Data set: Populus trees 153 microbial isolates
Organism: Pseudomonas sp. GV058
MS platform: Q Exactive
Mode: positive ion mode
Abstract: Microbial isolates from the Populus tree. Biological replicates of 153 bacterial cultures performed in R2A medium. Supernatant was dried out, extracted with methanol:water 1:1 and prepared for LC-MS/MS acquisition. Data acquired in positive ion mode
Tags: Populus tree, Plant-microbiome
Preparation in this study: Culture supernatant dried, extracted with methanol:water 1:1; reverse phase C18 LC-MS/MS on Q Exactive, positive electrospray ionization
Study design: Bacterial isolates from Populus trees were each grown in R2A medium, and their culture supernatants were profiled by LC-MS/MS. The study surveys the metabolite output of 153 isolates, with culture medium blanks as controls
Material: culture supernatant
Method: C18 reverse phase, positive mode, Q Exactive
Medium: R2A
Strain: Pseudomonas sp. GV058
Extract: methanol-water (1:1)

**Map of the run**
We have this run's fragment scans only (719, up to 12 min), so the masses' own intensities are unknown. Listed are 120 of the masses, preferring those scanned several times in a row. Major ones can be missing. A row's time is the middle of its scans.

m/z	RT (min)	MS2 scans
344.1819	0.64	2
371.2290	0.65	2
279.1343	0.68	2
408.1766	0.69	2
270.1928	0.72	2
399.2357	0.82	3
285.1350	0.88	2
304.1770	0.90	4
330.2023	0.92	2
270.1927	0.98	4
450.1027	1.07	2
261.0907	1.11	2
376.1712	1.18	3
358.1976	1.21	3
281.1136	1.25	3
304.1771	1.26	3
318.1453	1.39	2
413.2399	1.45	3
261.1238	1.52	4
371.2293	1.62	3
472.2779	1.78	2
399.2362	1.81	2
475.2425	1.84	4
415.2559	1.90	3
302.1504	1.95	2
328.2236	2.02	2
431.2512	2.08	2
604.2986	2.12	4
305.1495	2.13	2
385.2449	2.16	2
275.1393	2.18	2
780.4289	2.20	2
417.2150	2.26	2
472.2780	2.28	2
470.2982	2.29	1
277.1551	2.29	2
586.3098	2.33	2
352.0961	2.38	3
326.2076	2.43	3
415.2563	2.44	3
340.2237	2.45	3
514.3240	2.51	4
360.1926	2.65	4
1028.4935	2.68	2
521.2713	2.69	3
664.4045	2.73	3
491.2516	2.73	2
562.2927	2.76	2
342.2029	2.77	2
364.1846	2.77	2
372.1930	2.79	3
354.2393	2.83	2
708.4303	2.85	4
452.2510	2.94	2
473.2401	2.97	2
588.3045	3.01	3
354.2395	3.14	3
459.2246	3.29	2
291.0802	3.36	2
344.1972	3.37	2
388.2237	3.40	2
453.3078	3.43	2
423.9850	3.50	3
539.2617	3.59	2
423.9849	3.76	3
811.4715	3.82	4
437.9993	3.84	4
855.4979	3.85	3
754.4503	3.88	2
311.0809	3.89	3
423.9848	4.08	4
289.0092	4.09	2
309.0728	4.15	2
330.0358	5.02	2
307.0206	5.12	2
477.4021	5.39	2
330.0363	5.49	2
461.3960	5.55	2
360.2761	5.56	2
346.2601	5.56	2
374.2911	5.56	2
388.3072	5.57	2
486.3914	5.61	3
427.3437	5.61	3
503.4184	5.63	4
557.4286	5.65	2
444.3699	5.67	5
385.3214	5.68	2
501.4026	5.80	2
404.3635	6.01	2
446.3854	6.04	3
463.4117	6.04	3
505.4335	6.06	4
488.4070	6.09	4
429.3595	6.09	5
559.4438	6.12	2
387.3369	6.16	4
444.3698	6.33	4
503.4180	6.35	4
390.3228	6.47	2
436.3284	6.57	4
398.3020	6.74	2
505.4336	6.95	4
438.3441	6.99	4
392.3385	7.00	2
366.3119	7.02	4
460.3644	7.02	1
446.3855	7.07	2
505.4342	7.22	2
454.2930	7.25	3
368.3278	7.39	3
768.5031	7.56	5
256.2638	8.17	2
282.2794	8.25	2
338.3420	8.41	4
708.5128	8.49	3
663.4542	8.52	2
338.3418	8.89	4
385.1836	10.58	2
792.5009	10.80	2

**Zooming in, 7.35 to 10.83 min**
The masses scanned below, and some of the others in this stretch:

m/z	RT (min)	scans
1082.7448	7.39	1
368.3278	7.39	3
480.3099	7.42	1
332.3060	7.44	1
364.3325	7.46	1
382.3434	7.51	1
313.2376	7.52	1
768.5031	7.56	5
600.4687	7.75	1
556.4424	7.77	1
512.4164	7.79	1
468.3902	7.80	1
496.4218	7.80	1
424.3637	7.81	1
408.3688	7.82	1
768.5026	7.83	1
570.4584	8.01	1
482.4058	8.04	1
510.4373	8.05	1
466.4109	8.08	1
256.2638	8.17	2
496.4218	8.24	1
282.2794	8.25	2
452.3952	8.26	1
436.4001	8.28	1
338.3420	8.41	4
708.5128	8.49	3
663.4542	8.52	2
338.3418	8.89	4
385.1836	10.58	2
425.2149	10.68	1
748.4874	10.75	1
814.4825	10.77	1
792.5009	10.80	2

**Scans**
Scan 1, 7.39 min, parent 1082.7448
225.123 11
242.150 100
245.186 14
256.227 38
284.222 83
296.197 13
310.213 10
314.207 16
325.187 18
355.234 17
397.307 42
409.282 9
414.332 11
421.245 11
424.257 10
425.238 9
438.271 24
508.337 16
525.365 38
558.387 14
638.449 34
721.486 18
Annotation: [M+H]+ of C54H99N9O13; a weak lead is Syringafactin A, CCCCCCCC(O)CC(=O)NC(CC(C)C)C(=O)NC(CC(C)C)C(=O)NC(CCC(N)=O)C(=O)NC(CC(C)C)C(=O)NC(C(=O)NC(C(=O)NC(CC(C)C)C(=O)NC(CC(C)C)C(=O)O)C(C)C)C(C)O or something close to it. (p = 0.51).
Fragment ions:
  414.332 C22H44N3O4+
  314.207 C15H28N3O4+
  310.213 C16H28N3O3+
  296.197 C15H26N3O3+
  284.222 C16H30NO3+
  256.227 C15H30NO2+
  245.186 C12H25N2O3+
  242.150 C11H20N3O3+
  225.123 C11H17N2O3+

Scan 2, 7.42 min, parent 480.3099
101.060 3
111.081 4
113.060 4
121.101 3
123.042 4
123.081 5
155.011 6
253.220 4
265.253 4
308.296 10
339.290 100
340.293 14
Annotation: lysophosphatidylethanolamine; LPE 18:1; C23H46NO7P; [M+H]+.
Fragment ions:
  339.290 C21H39O3+ loss of C2H8NO4P
  308.296 C20H38NO+ loss of C3H9O6P
  265.253 C18H33O+
  155.011 C3H8O5P+
  123.081 C8H11O+

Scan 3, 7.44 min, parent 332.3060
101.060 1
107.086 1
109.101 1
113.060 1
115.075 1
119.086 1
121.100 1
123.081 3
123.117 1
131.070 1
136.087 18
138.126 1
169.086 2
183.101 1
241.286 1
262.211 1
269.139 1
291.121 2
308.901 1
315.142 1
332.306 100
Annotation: Best ion formula, uncertain: C21H38N3+. Another ion of the same compound would help confirm this. (p = 0.58).
Fragment ions:
  332.306 precursor
  136.087 C7H10N3+ loss of C14H28
  123.117 C9H15+
  121.100 C9H13+
  119.086 C9H11+
  109.101 C8H13+
  107.086 C8H11+

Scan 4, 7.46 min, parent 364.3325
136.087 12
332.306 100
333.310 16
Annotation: Best ion formula, uncertain: C22H42N3O+. (p = 0.64).
Fragment ions:
  332.306 C21H38N3+ loss of CH4O
  136.087 C7H10N3+

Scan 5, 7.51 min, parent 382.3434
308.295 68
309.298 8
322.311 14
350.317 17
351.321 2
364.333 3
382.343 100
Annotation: Ion C22H44N3O2+, likely [M+H]+ of C22H43N3O2; structure open. (p = 0.97).
Fragment ions:
  382.343 precursor
  364.333 C22H42N3O+ loss of H2O
  350.317 C21H40N3O+ loss of CH4O
  322.311 C21H40NO+ loss of CH4N2O
  308.295 C20H38NO+ loss of C2H6N2O

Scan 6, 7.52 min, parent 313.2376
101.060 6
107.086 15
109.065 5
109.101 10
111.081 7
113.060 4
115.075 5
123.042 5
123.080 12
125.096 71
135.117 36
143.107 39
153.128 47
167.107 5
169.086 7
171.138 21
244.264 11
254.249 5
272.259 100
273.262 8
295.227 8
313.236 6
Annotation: Composition C18H33O4+; not identified further. (p = 0.99).
Fragment ions:
  313.236 precursor
  295.227 C18H31O3+ loss of H2O
  171.138 C10H19O2+ loss of C8H14O2
  169.086 C9H13O3+ loss of C9H20O
  167.107 C10H15O2+ loss of C8H18O2
  153.128 C10H17O+ loss of C8H16O3
  143.107 C8H15O2+ loss of C10H18O2
  135.117 C10H15+ loss of C8H18O4
  125.096 C8H13O+ loss of C10H20O3
  123.080 C8H11O+ loss of C10H22O3
  115.075 C6H11O2+ loss of C12H22O2
  113.060 C6H9O2+
  111.081 C7H11O+
  109.101 C8H13+
  109.065 C7H9O+
  107.086 C8H11+
  101.060 C5H9O2+

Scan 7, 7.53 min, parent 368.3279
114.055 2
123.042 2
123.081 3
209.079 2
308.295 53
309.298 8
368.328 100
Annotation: Ranked ion formulas (unconfirmed): C21H42N3O2+ 0.71. If right, neutral C21H41N3O2, [M+H]+. Under C21H42N3O2+: fragments: 308.295 C20H38NO+, 123.081 C8H11O+.

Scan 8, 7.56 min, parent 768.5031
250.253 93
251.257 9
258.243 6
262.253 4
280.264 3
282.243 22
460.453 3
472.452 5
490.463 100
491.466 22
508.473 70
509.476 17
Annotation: Ion C38H75NO12P+, likely [M+H]+ of C38H74NO12P; structure open. (p = 0.97). Likely class: Glycerophospholipids.
Fragment ions:
  508.473 C32H62NO3+
  490.463 C32H60NO2+
  472.452 C32H58NO+
  282.243 C17H32NO2+
  258.243 C15H32NO2+
  250.253 C17H32N+

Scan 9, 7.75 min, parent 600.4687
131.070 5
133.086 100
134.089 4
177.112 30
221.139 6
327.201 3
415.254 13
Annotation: [M+NH4]+ of C30H62O10; probably Polidocanol, CCCCCCCCCCCCOCCOCCOCCOCCOCCOCCOCCOCCOCCO or a near isomer. (p = 0.76). Likely class: Organooxygen compounds.
Fragment ions:
  415.254 C18H39O10+ loss of C12H27N
  221.139 C10H21O5+
  177.112 C8H17O4+
  133.086 C6H13O3+
  131.070 C6H11O3+

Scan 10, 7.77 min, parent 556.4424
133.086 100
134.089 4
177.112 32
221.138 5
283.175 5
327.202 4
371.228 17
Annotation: [M+NH4]+ of C28H58O9; a weak lead is Octaethylene glycol monododecyl ether, CCCCCCCCCCCCOCCOCCOCCOCCOCCOCCOCCOCCO or something close to it. (p = 0.68). Likely class: Organooxygen compounds.
Fragment ions:
  371.228 C16H35O9+ loss of C12H27N
  327.202 C14H31O8+
  283.175 C12H27O7+
  221.138 C10H21O5+
  177.112 C8H17O4+
  133.086 C6H13O3+

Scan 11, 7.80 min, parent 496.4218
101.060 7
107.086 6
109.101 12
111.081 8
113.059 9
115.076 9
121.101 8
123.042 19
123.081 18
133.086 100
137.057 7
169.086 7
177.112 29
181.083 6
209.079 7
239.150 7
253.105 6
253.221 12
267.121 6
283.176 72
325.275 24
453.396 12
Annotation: Best ion formula, uncertain: C26H58NO7+. A better scan would help confirm this. (p = 0.72).
Fragment ions:
  283.176 C12H27O7+
  239.150 C10H23O6+
  169.086 C9H13O3+
  123.081 C8H11O+
  121.101 C9H13+
  115.076 C6H11O2+
  113.059 C6H9O2+
  111.081 C7H11O+
  109.101 C8H13+
  107.086 C8H11+
  101.060 C5H9O2+
Candidates for C26H54O7 [M+NH4]+, with the chance of each:
  3,6,9,12,15,18-Hexaoxadotriacontan-1-ol, CCCCCCCCCCCCCCOCCOCCOCCOCCOCCOCCO: 24%
  not listed: 76%

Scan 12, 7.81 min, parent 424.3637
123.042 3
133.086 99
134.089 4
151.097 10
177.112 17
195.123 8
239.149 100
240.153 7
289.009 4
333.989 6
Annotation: [M+NH4]+ of C22H46O6; probably Laureth-5, CCCCCCCCCCCCOCCOCCOCCOCCOCCO or a near isomer. (p = 0.79). Likely class: Organooxygen compounds.
Fragment ions:
  239.149 C10H23O6+ loss of C12H27N
  195.123 C8H19O5+
  151.097 C6H15O4+
Candidates for C22H46O6 [M+NH4]+, with the chance of each:
  Laureth-5, CCCCCCCCCCCCOCCOCCOCCOCCOCCO: 44%
  CCCCCCCCCCC(C)OCCOCCOCCOCCOCCO: 17%
  CCCCCCCCCC(CC)OCCOCCOCCOCCOCCO: 4%
  CCCCCCCC(CCCC)OCCOCCOCCOCCOCCO: 3%
  not listed: 32%

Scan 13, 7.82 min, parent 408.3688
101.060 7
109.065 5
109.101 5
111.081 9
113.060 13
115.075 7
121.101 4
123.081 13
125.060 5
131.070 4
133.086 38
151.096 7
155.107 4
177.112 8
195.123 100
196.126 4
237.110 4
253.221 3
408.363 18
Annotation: [M+NH4]+ of C22H46O5; a weak lead is 2-[2-[2-(2-tetradecoxyethoxy)ethoxy]ethoxy]ethanol, CCCCCCCCCCCCCCOCCOCCOCCOCCO or something close to it. (p = 0.68).
Fragment ions:
  195.123 C8H19O5+
  151.096 C6H15O4+
  131.070 C6H11O3+
  125.060 C7H9O2+
  123.081 C8H11O+
  121.101 C9H13+
  115.075 C6H11O2+
  113.060 C6H9O2+
  111.081 C7H11O+
  109.101 C8H13+
  109.065 C7H9O+
  101.060 C5H9O2+

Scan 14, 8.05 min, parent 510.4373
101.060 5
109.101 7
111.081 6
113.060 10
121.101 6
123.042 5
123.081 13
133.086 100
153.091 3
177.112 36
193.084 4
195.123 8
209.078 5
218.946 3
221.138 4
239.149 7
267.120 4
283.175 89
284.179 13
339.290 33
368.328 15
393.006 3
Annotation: Ion C27H60NO7+, likely [M+NH4]+ of C27H56O7; structure open. (p = 0.89).
Fragment ions:
  283.175 C12H27O7+
  239.149 C10H23O6+
  195.123 C8H19O5+
  123.081 C8H11O+
  121.101 C9H13+
  113.060 C6H9O2+
  111.081 C7H11O+
  109.101 C8H13+
  101.060 C5H9O2+
Candidates for C27H56O7 [M+NH4]+, with the chance of each:
  CCCCCCCCCCCCCCCOCCOCCOCCOCCOCCOCCO: 33%
  CCCCCCCCCCCCCC(C)OCCOCCOCCOCCOCCOCCO (in silico): 6%
  not listed: 61%

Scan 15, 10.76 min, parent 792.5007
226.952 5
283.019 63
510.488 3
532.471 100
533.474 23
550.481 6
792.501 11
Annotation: Likely the lipid PI-Cer 32:0;O3 (C38H76NO12P, [M+Na]+). (p = 0.85).
Fragment ions:
  792.501 precursor
  550.481 C32H65NNaO4+
  532.471 C32H63NNaO3+
  283.019 C6H13NaO9P+

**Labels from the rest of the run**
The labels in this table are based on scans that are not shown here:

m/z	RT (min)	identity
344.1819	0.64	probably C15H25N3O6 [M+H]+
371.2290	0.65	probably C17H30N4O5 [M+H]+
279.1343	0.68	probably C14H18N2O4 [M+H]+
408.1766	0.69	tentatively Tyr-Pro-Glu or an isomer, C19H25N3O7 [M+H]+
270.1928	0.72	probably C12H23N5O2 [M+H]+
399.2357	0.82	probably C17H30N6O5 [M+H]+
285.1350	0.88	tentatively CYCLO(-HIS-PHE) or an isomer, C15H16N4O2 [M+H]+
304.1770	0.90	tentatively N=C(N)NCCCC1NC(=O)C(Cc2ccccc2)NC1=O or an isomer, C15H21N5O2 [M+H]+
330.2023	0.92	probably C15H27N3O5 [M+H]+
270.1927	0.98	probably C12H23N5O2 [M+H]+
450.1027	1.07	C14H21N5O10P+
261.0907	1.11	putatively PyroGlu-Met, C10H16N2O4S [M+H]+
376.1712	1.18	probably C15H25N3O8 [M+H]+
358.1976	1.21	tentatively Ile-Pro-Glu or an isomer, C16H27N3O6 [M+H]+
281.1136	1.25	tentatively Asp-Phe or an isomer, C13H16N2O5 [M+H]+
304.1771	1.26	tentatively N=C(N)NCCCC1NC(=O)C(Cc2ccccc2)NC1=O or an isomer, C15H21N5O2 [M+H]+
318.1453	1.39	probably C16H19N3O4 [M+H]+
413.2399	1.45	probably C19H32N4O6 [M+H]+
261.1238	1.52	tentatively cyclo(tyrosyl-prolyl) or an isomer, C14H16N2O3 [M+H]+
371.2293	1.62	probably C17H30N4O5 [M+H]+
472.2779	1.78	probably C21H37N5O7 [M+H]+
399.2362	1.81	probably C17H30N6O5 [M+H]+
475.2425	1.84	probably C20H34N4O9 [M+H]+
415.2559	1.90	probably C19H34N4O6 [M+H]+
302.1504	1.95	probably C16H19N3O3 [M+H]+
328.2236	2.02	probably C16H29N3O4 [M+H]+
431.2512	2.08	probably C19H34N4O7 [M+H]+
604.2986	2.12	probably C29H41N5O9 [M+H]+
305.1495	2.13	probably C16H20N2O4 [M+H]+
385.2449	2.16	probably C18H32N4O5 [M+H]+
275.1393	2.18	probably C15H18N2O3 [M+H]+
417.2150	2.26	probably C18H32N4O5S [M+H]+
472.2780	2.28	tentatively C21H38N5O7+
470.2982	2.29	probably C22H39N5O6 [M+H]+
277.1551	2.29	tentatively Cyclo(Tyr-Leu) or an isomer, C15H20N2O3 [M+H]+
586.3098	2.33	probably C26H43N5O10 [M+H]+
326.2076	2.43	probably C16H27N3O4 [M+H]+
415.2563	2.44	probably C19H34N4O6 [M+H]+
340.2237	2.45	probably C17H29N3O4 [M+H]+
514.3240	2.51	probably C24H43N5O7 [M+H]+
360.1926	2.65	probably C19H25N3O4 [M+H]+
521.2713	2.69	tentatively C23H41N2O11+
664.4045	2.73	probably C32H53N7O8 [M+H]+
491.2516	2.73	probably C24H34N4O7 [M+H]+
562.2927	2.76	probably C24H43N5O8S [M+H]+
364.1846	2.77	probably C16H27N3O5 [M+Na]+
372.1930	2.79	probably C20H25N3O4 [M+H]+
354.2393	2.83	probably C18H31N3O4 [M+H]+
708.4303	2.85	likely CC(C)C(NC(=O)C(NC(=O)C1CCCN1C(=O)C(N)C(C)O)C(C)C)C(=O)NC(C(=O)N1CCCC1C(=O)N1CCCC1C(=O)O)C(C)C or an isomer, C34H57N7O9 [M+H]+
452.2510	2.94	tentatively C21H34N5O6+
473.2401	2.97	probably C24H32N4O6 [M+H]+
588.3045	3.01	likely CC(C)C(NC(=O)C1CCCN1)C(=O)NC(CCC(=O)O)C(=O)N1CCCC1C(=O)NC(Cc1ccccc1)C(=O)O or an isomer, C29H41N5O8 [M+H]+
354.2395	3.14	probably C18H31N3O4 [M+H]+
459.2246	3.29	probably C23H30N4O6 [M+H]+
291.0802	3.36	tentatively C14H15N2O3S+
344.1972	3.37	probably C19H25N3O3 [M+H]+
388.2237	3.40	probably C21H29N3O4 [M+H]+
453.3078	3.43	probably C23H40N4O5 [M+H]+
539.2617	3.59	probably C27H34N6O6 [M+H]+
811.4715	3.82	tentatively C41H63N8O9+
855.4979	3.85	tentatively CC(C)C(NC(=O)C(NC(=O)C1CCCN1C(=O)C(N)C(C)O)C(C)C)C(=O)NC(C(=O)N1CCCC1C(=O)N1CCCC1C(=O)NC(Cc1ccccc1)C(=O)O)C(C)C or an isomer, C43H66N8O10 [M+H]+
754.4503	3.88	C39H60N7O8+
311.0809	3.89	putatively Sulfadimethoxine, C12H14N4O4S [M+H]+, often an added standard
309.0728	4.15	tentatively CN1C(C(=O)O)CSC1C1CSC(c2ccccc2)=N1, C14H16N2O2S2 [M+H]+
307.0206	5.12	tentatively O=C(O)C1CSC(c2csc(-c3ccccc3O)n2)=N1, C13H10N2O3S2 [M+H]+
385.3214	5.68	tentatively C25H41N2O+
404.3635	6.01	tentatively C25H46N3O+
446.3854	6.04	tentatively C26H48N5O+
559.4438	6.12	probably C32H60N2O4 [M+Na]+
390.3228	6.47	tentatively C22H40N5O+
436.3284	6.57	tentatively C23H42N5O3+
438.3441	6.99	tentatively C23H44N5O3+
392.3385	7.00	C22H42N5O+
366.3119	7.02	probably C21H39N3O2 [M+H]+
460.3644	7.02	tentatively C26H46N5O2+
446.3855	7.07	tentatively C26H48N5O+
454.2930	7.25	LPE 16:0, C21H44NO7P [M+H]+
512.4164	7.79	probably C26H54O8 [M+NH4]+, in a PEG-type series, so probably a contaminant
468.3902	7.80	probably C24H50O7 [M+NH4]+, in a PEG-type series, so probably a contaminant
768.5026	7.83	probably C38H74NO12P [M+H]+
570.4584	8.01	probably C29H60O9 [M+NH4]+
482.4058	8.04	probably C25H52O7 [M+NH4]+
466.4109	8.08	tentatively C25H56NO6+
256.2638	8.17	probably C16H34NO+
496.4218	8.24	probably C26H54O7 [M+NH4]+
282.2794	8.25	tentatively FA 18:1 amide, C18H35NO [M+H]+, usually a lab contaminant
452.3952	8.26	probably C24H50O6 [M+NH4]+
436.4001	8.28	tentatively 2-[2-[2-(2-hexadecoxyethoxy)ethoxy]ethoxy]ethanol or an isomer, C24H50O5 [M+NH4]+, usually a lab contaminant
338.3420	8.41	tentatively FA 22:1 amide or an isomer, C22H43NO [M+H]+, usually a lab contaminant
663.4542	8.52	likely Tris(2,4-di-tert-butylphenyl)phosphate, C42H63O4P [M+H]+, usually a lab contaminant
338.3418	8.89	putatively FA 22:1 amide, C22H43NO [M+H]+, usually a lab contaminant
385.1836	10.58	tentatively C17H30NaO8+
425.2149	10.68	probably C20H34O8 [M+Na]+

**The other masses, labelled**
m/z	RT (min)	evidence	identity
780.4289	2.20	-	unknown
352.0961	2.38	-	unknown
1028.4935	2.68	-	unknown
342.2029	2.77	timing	probably [M+H]+ of the molecule that gives 364.1846 (C16H27N3O5)
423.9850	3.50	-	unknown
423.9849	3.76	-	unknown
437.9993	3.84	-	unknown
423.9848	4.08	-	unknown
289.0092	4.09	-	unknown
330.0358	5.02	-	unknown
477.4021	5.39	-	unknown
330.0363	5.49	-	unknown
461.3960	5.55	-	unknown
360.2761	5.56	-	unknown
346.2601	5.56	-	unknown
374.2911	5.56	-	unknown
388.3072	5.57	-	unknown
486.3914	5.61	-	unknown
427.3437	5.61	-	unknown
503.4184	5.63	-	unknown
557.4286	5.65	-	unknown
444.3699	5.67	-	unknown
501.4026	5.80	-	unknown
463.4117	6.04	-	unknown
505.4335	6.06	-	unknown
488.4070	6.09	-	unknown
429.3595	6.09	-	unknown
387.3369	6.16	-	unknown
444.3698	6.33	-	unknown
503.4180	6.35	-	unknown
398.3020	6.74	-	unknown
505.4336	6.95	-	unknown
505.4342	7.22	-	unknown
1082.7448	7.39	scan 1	tentatively Syringafactin A or an isomer, C54H99N9O13 [M+H]+
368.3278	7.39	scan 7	unknown
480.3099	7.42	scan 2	LPE 18:1, C23H46NO7P [M+H]+
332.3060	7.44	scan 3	tentatively C21H38N3+
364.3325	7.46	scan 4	tentatively C22H42N3O+
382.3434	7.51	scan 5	probably C22H43N3O2 [M+H]+
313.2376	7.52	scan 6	C18H33O4+
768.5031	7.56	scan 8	probably C38H74NO12P [M+H]+
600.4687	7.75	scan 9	likely Polidocanol or an isomer, C30H62O10 [M+NH4]+, usually a lab contaminant
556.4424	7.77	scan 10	tentatively Octaethylene glycol monododecyl ether or an isomer, C28H58O9 [M+NH4]+, usually a lab contaminant
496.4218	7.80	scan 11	tentatively C26H58NO7+
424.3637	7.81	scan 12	likely Laureth-5 or an isomer, C22H46O6 [M+NH4]+, usually a lab contaminant
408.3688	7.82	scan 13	tentatively 2-[2-[2-(2-tetradecoxyethoxy)ethoxy]ethoxy]ethanol or an isomer, C22H46O5 [M+NH4]+, usually a lab contaminant
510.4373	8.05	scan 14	probably C27H56O7 [M+NH4]+
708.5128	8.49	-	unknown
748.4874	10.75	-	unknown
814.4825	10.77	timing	probably [M+2Na-H]+ of the molecule that gives 792.5009 (likely PI-Cer 32:0;O3)
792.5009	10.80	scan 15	likely PI-Cer 32:0;O3, C38H76NO12P [M+Na]+

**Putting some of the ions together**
- At 2.77 min, 2 masses probably come from one molecule, C16H27N3O5: 364.1846 [M+Na]+ and 342.2029 [M+H]+.
- At 10.80 min, 2 masses probably come from one molecule, likely PI-Cer 32:0;O3 (C38H76NO12P): 792.5009 [M+Na]+ and 814.4825 [M+2Na-H]+.